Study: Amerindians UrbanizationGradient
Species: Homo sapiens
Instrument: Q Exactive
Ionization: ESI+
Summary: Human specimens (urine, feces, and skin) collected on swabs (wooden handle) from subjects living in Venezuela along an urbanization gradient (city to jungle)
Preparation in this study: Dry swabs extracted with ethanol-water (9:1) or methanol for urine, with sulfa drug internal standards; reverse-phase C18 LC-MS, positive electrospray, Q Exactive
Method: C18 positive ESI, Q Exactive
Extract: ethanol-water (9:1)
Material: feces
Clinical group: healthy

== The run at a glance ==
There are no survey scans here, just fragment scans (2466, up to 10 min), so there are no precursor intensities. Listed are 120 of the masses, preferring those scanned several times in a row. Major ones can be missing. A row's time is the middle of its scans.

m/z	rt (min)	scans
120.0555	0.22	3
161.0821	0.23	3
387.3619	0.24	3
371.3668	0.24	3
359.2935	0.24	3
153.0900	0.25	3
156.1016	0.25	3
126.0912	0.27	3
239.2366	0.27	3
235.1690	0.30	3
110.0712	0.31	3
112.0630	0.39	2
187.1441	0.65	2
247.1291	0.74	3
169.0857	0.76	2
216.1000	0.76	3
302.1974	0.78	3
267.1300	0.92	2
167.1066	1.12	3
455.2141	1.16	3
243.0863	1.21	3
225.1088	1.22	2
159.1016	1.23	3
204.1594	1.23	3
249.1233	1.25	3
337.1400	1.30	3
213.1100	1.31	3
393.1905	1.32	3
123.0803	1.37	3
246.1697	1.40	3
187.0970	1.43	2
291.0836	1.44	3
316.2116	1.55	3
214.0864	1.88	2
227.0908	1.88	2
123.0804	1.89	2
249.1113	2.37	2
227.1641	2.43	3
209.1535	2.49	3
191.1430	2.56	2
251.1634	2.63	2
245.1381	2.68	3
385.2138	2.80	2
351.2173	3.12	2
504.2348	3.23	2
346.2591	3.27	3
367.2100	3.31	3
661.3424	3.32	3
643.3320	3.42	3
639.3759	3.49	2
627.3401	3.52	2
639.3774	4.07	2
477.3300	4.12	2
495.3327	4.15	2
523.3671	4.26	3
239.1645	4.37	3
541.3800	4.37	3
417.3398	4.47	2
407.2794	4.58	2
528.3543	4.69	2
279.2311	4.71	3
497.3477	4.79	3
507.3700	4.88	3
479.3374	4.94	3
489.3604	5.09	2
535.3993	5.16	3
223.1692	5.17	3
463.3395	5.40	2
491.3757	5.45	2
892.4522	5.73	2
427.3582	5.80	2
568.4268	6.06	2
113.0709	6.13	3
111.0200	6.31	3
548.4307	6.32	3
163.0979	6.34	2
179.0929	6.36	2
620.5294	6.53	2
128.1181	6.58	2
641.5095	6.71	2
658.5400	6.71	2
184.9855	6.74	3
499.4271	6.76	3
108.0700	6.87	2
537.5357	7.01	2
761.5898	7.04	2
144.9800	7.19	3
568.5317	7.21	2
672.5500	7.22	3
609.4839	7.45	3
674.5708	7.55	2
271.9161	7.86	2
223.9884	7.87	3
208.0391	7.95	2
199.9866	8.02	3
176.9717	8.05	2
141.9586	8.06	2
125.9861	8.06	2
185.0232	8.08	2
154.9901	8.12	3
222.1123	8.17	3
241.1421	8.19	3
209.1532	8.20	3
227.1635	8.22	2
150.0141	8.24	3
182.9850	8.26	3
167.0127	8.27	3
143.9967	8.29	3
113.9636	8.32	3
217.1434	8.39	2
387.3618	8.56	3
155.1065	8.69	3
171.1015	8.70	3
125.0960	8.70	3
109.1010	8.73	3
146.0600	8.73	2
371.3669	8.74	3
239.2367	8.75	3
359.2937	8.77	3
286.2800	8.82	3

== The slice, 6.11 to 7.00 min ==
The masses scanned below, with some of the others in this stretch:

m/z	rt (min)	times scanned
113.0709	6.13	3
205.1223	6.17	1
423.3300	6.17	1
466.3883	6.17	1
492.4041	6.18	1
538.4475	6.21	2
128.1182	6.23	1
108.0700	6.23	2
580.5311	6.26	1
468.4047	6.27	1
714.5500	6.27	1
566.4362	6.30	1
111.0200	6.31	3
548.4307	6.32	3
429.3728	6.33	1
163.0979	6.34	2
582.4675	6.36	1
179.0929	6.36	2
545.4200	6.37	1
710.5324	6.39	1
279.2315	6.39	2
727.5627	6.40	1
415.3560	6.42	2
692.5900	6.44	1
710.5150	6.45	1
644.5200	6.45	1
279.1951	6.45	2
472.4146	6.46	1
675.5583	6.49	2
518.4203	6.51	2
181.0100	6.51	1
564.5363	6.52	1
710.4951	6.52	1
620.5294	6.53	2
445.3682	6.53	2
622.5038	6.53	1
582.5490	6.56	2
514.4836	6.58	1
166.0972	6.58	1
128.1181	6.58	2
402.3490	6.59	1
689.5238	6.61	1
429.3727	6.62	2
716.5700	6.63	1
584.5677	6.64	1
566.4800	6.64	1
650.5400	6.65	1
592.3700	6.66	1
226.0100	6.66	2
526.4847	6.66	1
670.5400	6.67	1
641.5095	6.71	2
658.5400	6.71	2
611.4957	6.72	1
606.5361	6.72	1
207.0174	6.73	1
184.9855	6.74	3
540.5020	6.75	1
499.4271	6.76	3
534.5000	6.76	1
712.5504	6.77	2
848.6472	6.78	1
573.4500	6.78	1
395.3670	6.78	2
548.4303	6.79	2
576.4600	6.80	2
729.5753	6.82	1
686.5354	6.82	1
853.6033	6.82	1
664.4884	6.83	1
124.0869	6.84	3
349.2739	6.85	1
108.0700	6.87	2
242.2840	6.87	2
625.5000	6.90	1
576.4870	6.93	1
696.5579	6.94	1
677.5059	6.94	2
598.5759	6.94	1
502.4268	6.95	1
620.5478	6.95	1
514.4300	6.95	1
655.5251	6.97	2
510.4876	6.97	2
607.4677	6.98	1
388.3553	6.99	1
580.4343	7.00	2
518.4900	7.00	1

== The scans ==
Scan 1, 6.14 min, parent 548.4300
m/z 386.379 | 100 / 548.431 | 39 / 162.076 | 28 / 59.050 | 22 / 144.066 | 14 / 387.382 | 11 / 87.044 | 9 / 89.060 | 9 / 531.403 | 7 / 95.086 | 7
Ion formula probably C33H58NO5+.
Peaks: 59.050 C3H7O+ | 87.044 C4H7O2+ | 95.086 C7H11+ | 144.066 C6H10NO3+ | 162.076 C6H12NO4+ | 386.379 C27H48N+ | 531.403 C33H55O5+ | 548.431 C33H58NO5+ (precursor)

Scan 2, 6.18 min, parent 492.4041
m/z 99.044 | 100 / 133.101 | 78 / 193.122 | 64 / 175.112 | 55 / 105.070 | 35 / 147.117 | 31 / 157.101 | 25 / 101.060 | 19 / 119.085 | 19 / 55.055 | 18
Ion C30H54NO4+, likely [M+NH4]+ of C30H50O4; structure open.
Peaks: 55.055 C4H7+ | 99.044 C5H7O2+ | 101.060 C5H9O2+ | 105.070 C8H9+ | 119.085 C9H11+ | 147.117 C11H15+ | 157.101 C12H13+ | 175.112 C12H15O+ | 193.122 C12H17O2+

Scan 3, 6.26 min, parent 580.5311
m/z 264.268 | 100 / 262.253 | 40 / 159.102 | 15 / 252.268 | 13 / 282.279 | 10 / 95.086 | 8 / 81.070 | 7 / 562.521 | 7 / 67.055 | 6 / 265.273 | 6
Ion C36H70NO4+, likely [M+H]+ of C36H69NO4; structure open. Likely class: Sphingolipids.
Peaks: 67.055 C5H7+ | 81.070 C6H9+ | 95.086 C7H11+ | 159.102 C8H15O3+ | 252.268 C17H34N+ | 262.253 C18H32N+ | 264.268 C18H34N+ | 282.279 C18H36NO+ | 562.521 C36H68NO3+

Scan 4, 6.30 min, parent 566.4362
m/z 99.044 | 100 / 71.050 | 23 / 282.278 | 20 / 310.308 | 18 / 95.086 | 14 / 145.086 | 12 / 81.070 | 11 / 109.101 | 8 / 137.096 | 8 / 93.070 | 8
Low-mass fragments fit 109.101 C8H13+, 95.086 C7H11+, 93.070 C7H9+, 81.070 C6H9+, 71.050 C4H7O+. Formula: undetermined. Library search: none.

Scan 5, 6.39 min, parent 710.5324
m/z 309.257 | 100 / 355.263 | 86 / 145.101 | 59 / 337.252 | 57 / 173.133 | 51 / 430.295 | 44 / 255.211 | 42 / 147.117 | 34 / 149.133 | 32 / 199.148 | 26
Ion C44H72NO6+, likely [M+H]+ of C44H71NO6; structure open. Likely class: Steroids and steroid derivatives.
Peaks: 145.101 C11H13+ | 147.117 C11H15+ | 149.133 C11H17+ | 173.133 C13H17+ | 199.148 C15H19+ | 255.211 C19H27+ | 309.257 C23H33+ | 337.252 C24H33O+ | 355.263 C24H35O2+ | 430.295 C26H40NO4+
Structure candidates for C44H71NO6 [M+H]+, most likely first: CCCCCC=CCC=CCCCCCCCC(=O)OC1CCC2(C)C(CCC3C2CC(=O)C2(C)C(C(C)CCC(=O)NCC(=O)O)CCC32)C1 (in silico): 0.20 | none of these: 0.80

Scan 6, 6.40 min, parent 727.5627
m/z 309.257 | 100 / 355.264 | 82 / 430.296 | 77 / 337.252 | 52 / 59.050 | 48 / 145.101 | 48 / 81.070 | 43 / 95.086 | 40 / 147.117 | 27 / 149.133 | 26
Appears at about the same time as scan 5, and the two masses fit one molecule, C44H71NO6, as [M+H]+ there and [M+NH4]+ here. So this ion is probably C44H75N2O6+.
Peaks: 59.050 C3H7O+ | 81.070 C6H9+ | 95.086 C7H11+ | 145.101 C11H13+ | 147.117 C11H15+ | 149.133 C11H17+ | 309.257 C23H33+ | 337.252 C24H33O+ | 355.264 C24H35O2+ | 430.296 C26H40NO4+

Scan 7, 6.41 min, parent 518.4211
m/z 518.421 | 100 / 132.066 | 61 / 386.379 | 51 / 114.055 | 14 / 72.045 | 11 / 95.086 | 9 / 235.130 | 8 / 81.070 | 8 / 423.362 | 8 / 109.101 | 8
Ion C32H56NO4+, likely [M+H]+ of C32H55NO4; structure open. Likely class: Steroids and steroid derivatives.
Peaks: 72.045 C3H6NO+ | 81.070 C6H9+ | 95.086 C7H11+ | 109.101 C8H13+ | 114.055 C5H8NO2+ | 132.066 C5H10NO3+ | 386.379 C27H48N+ | 423.362 C30H47O+ | 518.421 C32H56NO4+ (precursor)

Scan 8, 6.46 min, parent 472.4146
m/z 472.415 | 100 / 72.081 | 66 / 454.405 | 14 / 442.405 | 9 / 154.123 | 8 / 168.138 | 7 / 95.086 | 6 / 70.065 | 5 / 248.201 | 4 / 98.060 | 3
Ion formula probably C31H54NO2+.
Peaks: 70.065 C4H8N+ | 72.081 C4H10N+ | 95.086 C7H11+ | 98.060 C5H8NO+ | 154.123 C9H16NO+ | 168.138 C10H18NO+ | 248.201 C16H26NO+ | 442.405 C30H52NO+ | 454.405 C31H52NO+ | 472.415 C31H54NO2+ (precursor)

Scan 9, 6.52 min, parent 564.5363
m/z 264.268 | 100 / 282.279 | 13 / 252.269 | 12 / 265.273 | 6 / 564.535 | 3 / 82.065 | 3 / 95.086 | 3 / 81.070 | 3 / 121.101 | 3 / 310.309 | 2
ceramide; Cer 18:1;O2/18:1; C36H69NO3; [M+H]+.
Peaks: 252.269 C17H34N+ | 264.268 C18H34N+ | 282.279 C18H36NO+ | 564.535 C36H70NO3+ (precursor)

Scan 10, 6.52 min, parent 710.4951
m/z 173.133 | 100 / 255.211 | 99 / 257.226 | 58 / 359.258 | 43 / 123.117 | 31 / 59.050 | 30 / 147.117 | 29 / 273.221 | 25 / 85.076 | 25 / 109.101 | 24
Low-mass fragments fit 173.133 C13H17+, 147.117 C11H15+, 123.117 C9H15+, 109.101 C8H13+, 85.076 C4H9N2+, 59.050 C3H7O+. Formula: undetermined. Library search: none.

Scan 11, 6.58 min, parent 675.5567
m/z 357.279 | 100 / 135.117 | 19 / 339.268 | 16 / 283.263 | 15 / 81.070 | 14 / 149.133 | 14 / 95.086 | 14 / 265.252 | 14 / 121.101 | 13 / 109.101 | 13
Ion formula C42H75O6+; adduct and structure open.
Peaks: 81.070 C6H9+ | 95.086 C7H11+ | 109.101 C8H13+ | 149.133 C11H17+ | 265.252 C18H33O+ | 283.263 C18H35O2+ | 339.268 C24H35O+ | 357.279 C24H37O2+

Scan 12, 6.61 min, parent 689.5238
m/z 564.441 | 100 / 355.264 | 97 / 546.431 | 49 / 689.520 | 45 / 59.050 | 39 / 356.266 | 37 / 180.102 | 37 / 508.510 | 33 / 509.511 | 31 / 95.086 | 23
Low-mass fragments fit 95.086 C7H11+, 59.050 C3H7O+. Tentative formulas, best first: C37H74N2O7P+, score 0.40; C44H69N2O4+, score 0.14. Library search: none.

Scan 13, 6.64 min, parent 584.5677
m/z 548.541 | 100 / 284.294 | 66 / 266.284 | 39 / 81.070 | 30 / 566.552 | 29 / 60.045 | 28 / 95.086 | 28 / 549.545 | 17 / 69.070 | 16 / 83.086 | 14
Low-mass fragments fit 95.086 C7H11+, 83.086 C6H11+, 81.070 C6H9+, 69.070 C5H9+, 60.045 C2H6NO+. Formula: undetermined. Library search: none.

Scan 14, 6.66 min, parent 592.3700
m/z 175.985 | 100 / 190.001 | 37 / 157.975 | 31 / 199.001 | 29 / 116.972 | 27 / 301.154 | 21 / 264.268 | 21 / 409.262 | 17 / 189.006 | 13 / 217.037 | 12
Formula: undetermined. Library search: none.

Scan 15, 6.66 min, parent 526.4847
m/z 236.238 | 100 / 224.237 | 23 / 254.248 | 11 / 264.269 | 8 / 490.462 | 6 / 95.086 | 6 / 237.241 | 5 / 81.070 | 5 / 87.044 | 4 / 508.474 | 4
Ion formula C32H64NO4+; adduct and structure open.
Peaks: 81.070 C6H9+ | 95.086 C7H11+ | 224.237 C15H30N+ | 236.238 C16H30N+ | 254.248 C16H32NO+ | 264.269 C18H34N+ | 490.462 C32H60NO2+

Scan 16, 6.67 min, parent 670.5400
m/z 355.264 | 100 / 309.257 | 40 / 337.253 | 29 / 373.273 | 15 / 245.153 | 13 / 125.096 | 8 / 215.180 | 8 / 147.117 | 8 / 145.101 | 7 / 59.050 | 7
Ion C42H72NO5+, likely [M+NH4]+ of C42H68O5; structure open. Likely class: Steroids and steroid derivatives.
Peaks: 59.050 C3H7O+ | 125.096 C8H13O+ | 145.101 C11H13+ | 147.117 C11H15+ | 215.180 C16H23+ | 245.153 C16H21O2+ | 309.257 C23H33+ | 337.253 C24H33O+ | 355.264 C24H35O2+ | 373.273 C24H37O3+
Structure candidates for C42H68O5 [M+NH4]+, most likely first: CCCCCC=CCC=CCCCCCCCC(=O)OC1CCC2(C)C(CCC3C2CC(=O)C2(C)C(C(C)CCC(=O)O)CCC32)C1 (in silico): 0.17 | none of these: 0.83

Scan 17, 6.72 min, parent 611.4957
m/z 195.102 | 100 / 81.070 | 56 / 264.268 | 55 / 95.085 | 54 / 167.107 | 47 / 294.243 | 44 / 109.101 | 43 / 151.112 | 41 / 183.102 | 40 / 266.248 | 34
Low-mass fragments fit 109.101 C8H13+, 95.085 C7H11+, 81.070 C6H9+. Formula: undetermined. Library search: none.

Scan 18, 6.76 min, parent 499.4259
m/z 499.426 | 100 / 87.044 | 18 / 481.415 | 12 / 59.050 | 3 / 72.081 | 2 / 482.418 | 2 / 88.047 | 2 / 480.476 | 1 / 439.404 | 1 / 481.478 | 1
C32H55N2O2+ fits the precursor's mass; [M+H]+ of C32H54N2O2. Structure not assigned.
Peaks: 59.050 C3H7O+ | 72.081 C4H10N+ | 87.044 C4H7O2+ | 439.404 C30H51N2+ | 481.415 C32H53N2O+ | 499.426 C32H55N2O2+ (precursor)

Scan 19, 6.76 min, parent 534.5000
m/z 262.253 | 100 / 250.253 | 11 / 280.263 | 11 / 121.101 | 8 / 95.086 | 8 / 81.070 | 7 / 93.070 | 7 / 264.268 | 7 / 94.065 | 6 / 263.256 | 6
Tentative formulas, best first: C31H69NO3P+, score 0.55. If C31H69NO3P+: assigned ions: 264.268 C18H34N+, 262.253 C18H32N+, 250.253 C17H32N+, 95.086 C7H11+, 94.065 C6H8N+, 93.070 C7H9+, 81.070 C6H9+. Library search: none.

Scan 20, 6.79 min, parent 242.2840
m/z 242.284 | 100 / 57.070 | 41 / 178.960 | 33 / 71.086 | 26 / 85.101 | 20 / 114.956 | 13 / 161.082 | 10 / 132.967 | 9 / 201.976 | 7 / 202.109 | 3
Ion formula C16H36N+; adduct and structure open. Likely class: Organonitrogen compounds.
Peaks: 57.070 C4H9+ | 71.086 C5H11+ | 85.101 C6H13+ | 242.284 C16H36N+ (precursor)

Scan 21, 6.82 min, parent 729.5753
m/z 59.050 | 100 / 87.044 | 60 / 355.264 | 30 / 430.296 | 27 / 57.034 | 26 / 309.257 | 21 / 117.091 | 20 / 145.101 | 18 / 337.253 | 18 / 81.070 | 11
Ion formula probably C44H77N2O6+. This ion alone may not settle the call.
Peaks: 57.034 C3H5O+ | 59.050 C3H7O+ | 81.070 C6H9+ | 87.044 C4H7O2+ | 117.091 C6H13O2+ | 145.101 C11H13+ | 309.257 C23H33+ | 337.253 C24H33O+ | 355.264 C24H35O2+ | 430.296 C26H40NO4+

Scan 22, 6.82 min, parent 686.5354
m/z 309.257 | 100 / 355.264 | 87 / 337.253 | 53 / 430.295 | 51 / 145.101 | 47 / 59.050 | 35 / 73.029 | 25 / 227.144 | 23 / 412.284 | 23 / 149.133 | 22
Ion C42H72NO6+, likely [M+H]+ of C42H71NO6; structure open. Likely class: Steroids and steroid derivatives.
Peaks: 59.050 C3H7O+ | 73.029 C3H5O2+ | 145.101 C11H13+ | 149.133 C11H17+ | 227.144 C16H19O+ | 309.257 C23H33+ | 337.253 C24H33O+ | 355.264 C24H35O2+ | 412.284 C26H38NO3+ | 430.295 C26H40NO4+
Structure candidates for C42H71NO6 [M+H]+, most likely first: CCCCCCCCCCCCCCCC(=O)OC1CCC2(C)C(CCC3C2CC(=O)C2(C)C(C(C)CCC(=O)NCC(=O)O)CCC32)C1 (in silico): 0.18 | none of these: 0.82

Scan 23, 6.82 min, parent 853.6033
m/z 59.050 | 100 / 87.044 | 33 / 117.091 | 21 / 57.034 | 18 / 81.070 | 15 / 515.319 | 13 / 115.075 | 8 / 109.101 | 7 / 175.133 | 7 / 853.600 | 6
Low-mass fragments fit 109.101 C8H13+, 87.044 C4H7O2+, 81.070 C6H9+, 59.050 C3H7O+, 57.034 C3H5O+. Formula: undetermined. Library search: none.

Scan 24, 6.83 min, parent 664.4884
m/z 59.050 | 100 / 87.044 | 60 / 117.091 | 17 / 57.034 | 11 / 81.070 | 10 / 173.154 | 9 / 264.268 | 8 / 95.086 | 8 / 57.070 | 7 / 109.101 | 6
Tentative formulas, best first: C35H71NO8P+, score 0.50. Top candidate: [M+H]+ of C35H70NO8P. If C35H71NO8P+: assigned ions: 264.268 C18H34N+, 173.154 C10H21O2+, 117.091 C6H13O2+, 109.101 C8H13+, 95.086 C7H11+, 87.044 C4H7O2+, 81.070 C6H9+, 59.050 C3H7O+, 57.070 C4H9+, 57.034 C3H5O+. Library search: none.

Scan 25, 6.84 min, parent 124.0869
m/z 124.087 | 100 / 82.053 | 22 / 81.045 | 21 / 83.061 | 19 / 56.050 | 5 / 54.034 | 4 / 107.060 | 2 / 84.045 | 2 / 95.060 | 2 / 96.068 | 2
Ion formula C6H10N3+; adduct and structure open.
Peaks: 54.034 C3H4N+ | 56.050 C3H6N+ | 81.045 C4H5N2+ | 83.061 C4H7N2+ | 95.060 C5H7N2+ | 107.060 C6H7N2+ | 124.087 C6H10N3+ (precursor)

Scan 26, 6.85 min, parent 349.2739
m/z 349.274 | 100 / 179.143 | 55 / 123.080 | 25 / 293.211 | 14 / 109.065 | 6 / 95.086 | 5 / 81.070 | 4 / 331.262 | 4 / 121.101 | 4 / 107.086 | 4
Ion formula C22H37O3+; adduct and structure open. Likely class: Fatty Acyls.
Peaks: 81.070 C6H9+ | 95.086 C7H11+ | 107.086 C8H11+ | 109.065 C7H9O+ | 123.080 C8H11O+ | 179.143 C12H19O+ | 293.211 C18H29O3+ | 331.262 C22H35O2+ | 349.274 C22H37O3+ (precursor)

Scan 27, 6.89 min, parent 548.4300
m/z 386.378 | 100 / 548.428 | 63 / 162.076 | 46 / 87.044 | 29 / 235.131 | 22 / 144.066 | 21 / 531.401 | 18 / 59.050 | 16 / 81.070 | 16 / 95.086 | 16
Ion formula probably C33H58NO5+.
Peaks: 59.050 C3H7O+ | 81.070 C6H9+ | 87.044 C4H7O2+ | 95.086 C7H11+ | 144.066 C6H10NO3+ | 162.076 C6H12NO4+ | 386.378 C27H48N+ | 548.428 C33H58NO5+ (precursor)

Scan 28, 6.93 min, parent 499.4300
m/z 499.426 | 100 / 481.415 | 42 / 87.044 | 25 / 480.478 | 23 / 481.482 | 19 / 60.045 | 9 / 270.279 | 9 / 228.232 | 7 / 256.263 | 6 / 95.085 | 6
Low-mass fragments fit 95.085 C7H11+, 87.044 C4H7O2+, 60.045 C2H6NO+. Formula: undetermined. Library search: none.

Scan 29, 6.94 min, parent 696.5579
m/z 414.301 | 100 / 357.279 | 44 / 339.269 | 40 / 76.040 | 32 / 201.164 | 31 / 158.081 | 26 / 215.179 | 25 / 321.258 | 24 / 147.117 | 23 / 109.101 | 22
Low-mass fragments fit 147.117 C11H15+, 109.101 C8H13+, 76.040 C2H6NO2+. Tentative formulas, best first: C44H74NO5+, score 0.27. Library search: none.

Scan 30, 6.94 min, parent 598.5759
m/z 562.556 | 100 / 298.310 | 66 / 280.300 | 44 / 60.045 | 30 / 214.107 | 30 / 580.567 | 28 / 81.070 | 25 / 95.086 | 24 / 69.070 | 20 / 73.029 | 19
A weak lead: Cer 37:0;O3, C37H75NO4, [M+H]+.
Peaks: 60.045 C2H6NO+ | 69.070 C5H9+ | 73.029 C3H5O2+ | 81.070 C6H9+ | 95.086 C7H11+ | 280.300 C19H38N+ | 298.310 C19H40NO+ | 562.556 C37H72NO2+ | 580.567 C37H74NO3+

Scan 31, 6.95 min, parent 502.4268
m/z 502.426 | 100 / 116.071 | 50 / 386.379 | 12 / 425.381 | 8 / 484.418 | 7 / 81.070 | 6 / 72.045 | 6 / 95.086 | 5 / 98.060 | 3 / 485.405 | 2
Formula C32H55NO3 ([M+H]+), rings plus double bonds: 6. No structure assigned.
Peaks: 72.045 C3H6NO+ | 81.070 C6H9+ | 95.086 C7H11+ | 98.060 C5H8NO+ | 116.071 C5H10NO2+ | 386.379 C27H48N+ | 425.381 C30H49O+ | 484.418 C32H54NO2+ | 502.426 C32H56NO3+ (precursor)

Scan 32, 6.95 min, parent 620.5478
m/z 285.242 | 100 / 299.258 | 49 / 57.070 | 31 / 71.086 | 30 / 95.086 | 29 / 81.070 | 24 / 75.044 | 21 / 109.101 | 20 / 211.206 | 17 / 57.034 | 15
Low-mass fragments fit 109.101 C8H13+, 95.086 C7H11+, 81.070 C6H9+, 75.044 C3H7O2+, 71.086 C5H11+, 57.070 C4H9+, 57.034 C3H5O+. Tentative formulas, best first: C35H74NO7+, score 0.09. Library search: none.

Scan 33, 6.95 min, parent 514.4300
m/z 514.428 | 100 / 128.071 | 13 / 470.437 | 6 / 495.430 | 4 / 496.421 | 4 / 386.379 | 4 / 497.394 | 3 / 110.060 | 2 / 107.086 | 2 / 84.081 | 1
Losses from the precursor: H2O to 496.421. Low-mass fragments fit 107.086 C8H11+, 84.081 C5H10N+. Formula: undetermined. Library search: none.

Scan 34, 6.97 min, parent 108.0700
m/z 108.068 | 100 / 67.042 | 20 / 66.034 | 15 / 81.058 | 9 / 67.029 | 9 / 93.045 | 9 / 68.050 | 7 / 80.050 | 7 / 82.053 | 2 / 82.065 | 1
Low-mass fragments fit 93.045 C5H5N2+, 80.050 C5H6N+, 68.050 C4H6N+, 67.029 C3H3N2+, 66.034 C4H4N+. Formula: undetermined. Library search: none.

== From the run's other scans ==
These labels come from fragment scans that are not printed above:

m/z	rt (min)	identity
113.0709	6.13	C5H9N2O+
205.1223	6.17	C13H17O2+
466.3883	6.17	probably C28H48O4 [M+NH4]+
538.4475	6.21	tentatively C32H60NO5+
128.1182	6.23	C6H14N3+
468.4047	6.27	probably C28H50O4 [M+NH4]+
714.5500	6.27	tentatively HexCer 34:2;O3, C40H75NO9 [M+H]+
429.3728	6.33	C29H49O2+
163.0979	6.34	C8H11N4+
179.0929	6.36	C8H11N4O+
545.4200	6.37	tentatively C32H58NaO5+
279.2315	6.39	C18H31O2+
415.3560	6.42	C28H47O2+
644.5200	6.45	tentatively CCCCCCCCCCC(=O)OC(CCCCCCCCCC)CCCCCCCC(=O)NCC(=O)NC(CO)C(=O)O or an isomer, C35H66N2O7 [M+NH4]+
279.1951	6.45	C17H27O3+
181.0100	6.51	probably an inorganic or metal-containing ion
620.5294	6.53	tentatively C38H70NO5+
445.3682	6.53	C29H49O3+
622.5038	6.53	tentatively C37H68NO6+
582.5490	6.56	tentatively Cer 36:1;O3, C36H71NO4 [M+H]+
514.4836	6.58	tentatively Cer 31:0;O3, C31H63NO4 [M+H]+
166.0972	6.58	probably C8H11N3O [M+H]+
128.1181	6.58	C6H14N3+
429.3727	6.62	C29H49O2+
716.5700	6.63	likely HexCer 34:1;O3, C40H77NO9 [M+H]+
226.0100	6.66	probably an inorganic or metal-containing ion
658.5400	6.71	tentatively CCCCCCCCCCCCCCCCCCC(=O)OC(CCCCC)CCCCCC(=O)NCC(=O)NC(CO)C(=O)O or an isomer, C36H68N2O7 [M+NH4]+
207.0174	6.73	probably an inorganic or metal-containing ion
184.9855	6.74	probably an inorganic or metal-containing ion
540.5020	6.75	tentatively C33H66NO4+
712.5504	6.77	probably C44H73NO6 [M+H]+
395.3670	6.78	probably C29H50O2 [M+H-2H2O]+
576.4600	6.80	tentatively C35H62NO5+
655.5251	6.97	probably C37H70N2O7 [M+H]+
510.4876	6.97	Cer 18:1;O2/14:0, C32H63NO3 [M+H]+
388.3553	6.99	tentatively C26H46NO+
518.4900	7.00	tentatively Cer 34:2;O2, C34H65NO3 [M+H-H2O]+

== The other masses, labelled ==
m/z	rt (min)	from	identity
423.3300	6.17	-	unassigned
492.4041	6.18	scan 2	probably C30H50O4 [M+NH4]+
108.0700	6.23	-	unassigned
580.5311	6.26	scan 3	probably C36H69NO4 [M+H]+
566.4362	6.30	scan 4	unassigned
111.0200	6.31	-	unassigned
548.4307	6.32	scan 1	tentatively C33H58NO5+
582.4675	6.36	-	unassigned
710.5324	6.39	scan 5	probably C44H71NO6 [M+H]+
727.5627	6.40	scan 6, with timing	probably [M+NH4]+ of the molecule that gives 710.5324 (C44H71NO6)
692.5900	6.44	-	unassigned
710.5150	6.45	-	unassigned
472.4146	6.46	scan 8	tentatively C31H54NO2+
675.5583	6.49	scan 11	C42H75O6+
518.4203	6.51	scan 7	probably C32H55NO4 [M+H]+
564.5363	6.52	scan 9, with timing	Cer 18:1;O2/18:1, C36H69NO3 [M+H]+, though it may just be [M+H-H2O]+ of the molecule that gives 582.5490 (tentatively Cer 36:1;O3)
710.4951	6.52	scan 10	unassigned
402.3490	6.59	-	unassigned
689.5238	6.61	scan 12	unassigned
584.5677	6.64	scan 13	unassigned
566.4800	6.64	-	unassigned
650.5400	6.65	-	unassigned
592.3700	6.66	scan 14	unassigned
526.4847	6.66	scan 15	C32H64NO4+
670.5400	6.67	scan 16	probably C42H68O5 [M+NH4]+
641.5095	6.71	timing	probably [M+H]+ of the molecule that gives 658.5400 (C36H68N2O7)
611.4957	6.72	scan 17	unassigned
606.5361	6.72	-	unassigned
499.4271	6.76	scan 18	probably C32H54N2O2 [M+H]+
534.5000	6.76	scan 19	unassigned
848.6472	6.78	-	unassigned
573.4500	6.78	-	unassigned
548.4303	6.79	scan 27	tentatively C33H58NO5+
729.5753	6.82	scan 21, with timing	probably [M+NH4]+ of the molecule that gives 712.5504 (C44H73NO6)
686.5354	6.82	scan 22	probably C42H71NO6 [M+H]+
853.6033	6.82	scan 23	unassigned
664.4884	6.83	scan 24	unassigned
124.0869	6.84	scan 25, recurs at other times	C6H10N3+ (perhaps background, or a peak's tail)
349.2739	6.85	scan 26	C22H37O3+
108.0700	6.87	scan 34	unassigned
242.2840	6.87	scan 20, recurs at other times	C16H36N+ (perhaps background, or a peak's tail)
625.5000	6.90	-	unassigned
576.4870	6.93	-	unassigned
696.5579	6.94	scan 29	unassigned
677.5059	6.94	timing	probably [M+Na]+ of the molecule that gives 655.5251 (C37H70N2O7)
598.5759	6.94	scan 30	tentatively Cer 37:0;O3, C37H75NO4 [M+H]+
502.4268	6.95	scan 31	probably C32H55NO3 [M+H]+
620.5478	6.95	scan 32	unassigned
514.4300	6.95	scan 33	unassigned
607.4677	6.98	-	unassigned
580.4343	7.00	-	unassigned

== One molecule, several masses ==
- At 6.39 min, 2 masses probably come from one molecule, C44H71NO6: 710.5324 [M+H]+ and 727.5627 [M+NH4]+.
- At 6.71 min, 2 masses probably come from one molecule, tentatively CCCCCCCCCCCCCCCCCCC(=O)OC(CCCCC)CCCCCC(=O)NCC(=O)NC(CO)C(=O)O or an isomer (C36H68N2O7): 658.5400 [M+NH4]+ and 641.5095 [M+H]+.
- At 6.77 min, 2 masses probably come from one molecule, C44H73NO6: 712.5504 [M+H]+ and 729.5753 [M+NH4]+.
- At 6.97 min, 2 masses probably come from one molecule, C37H70N2O7: 655.5251 [M+H]+ and 677.5059 [M+Na]+.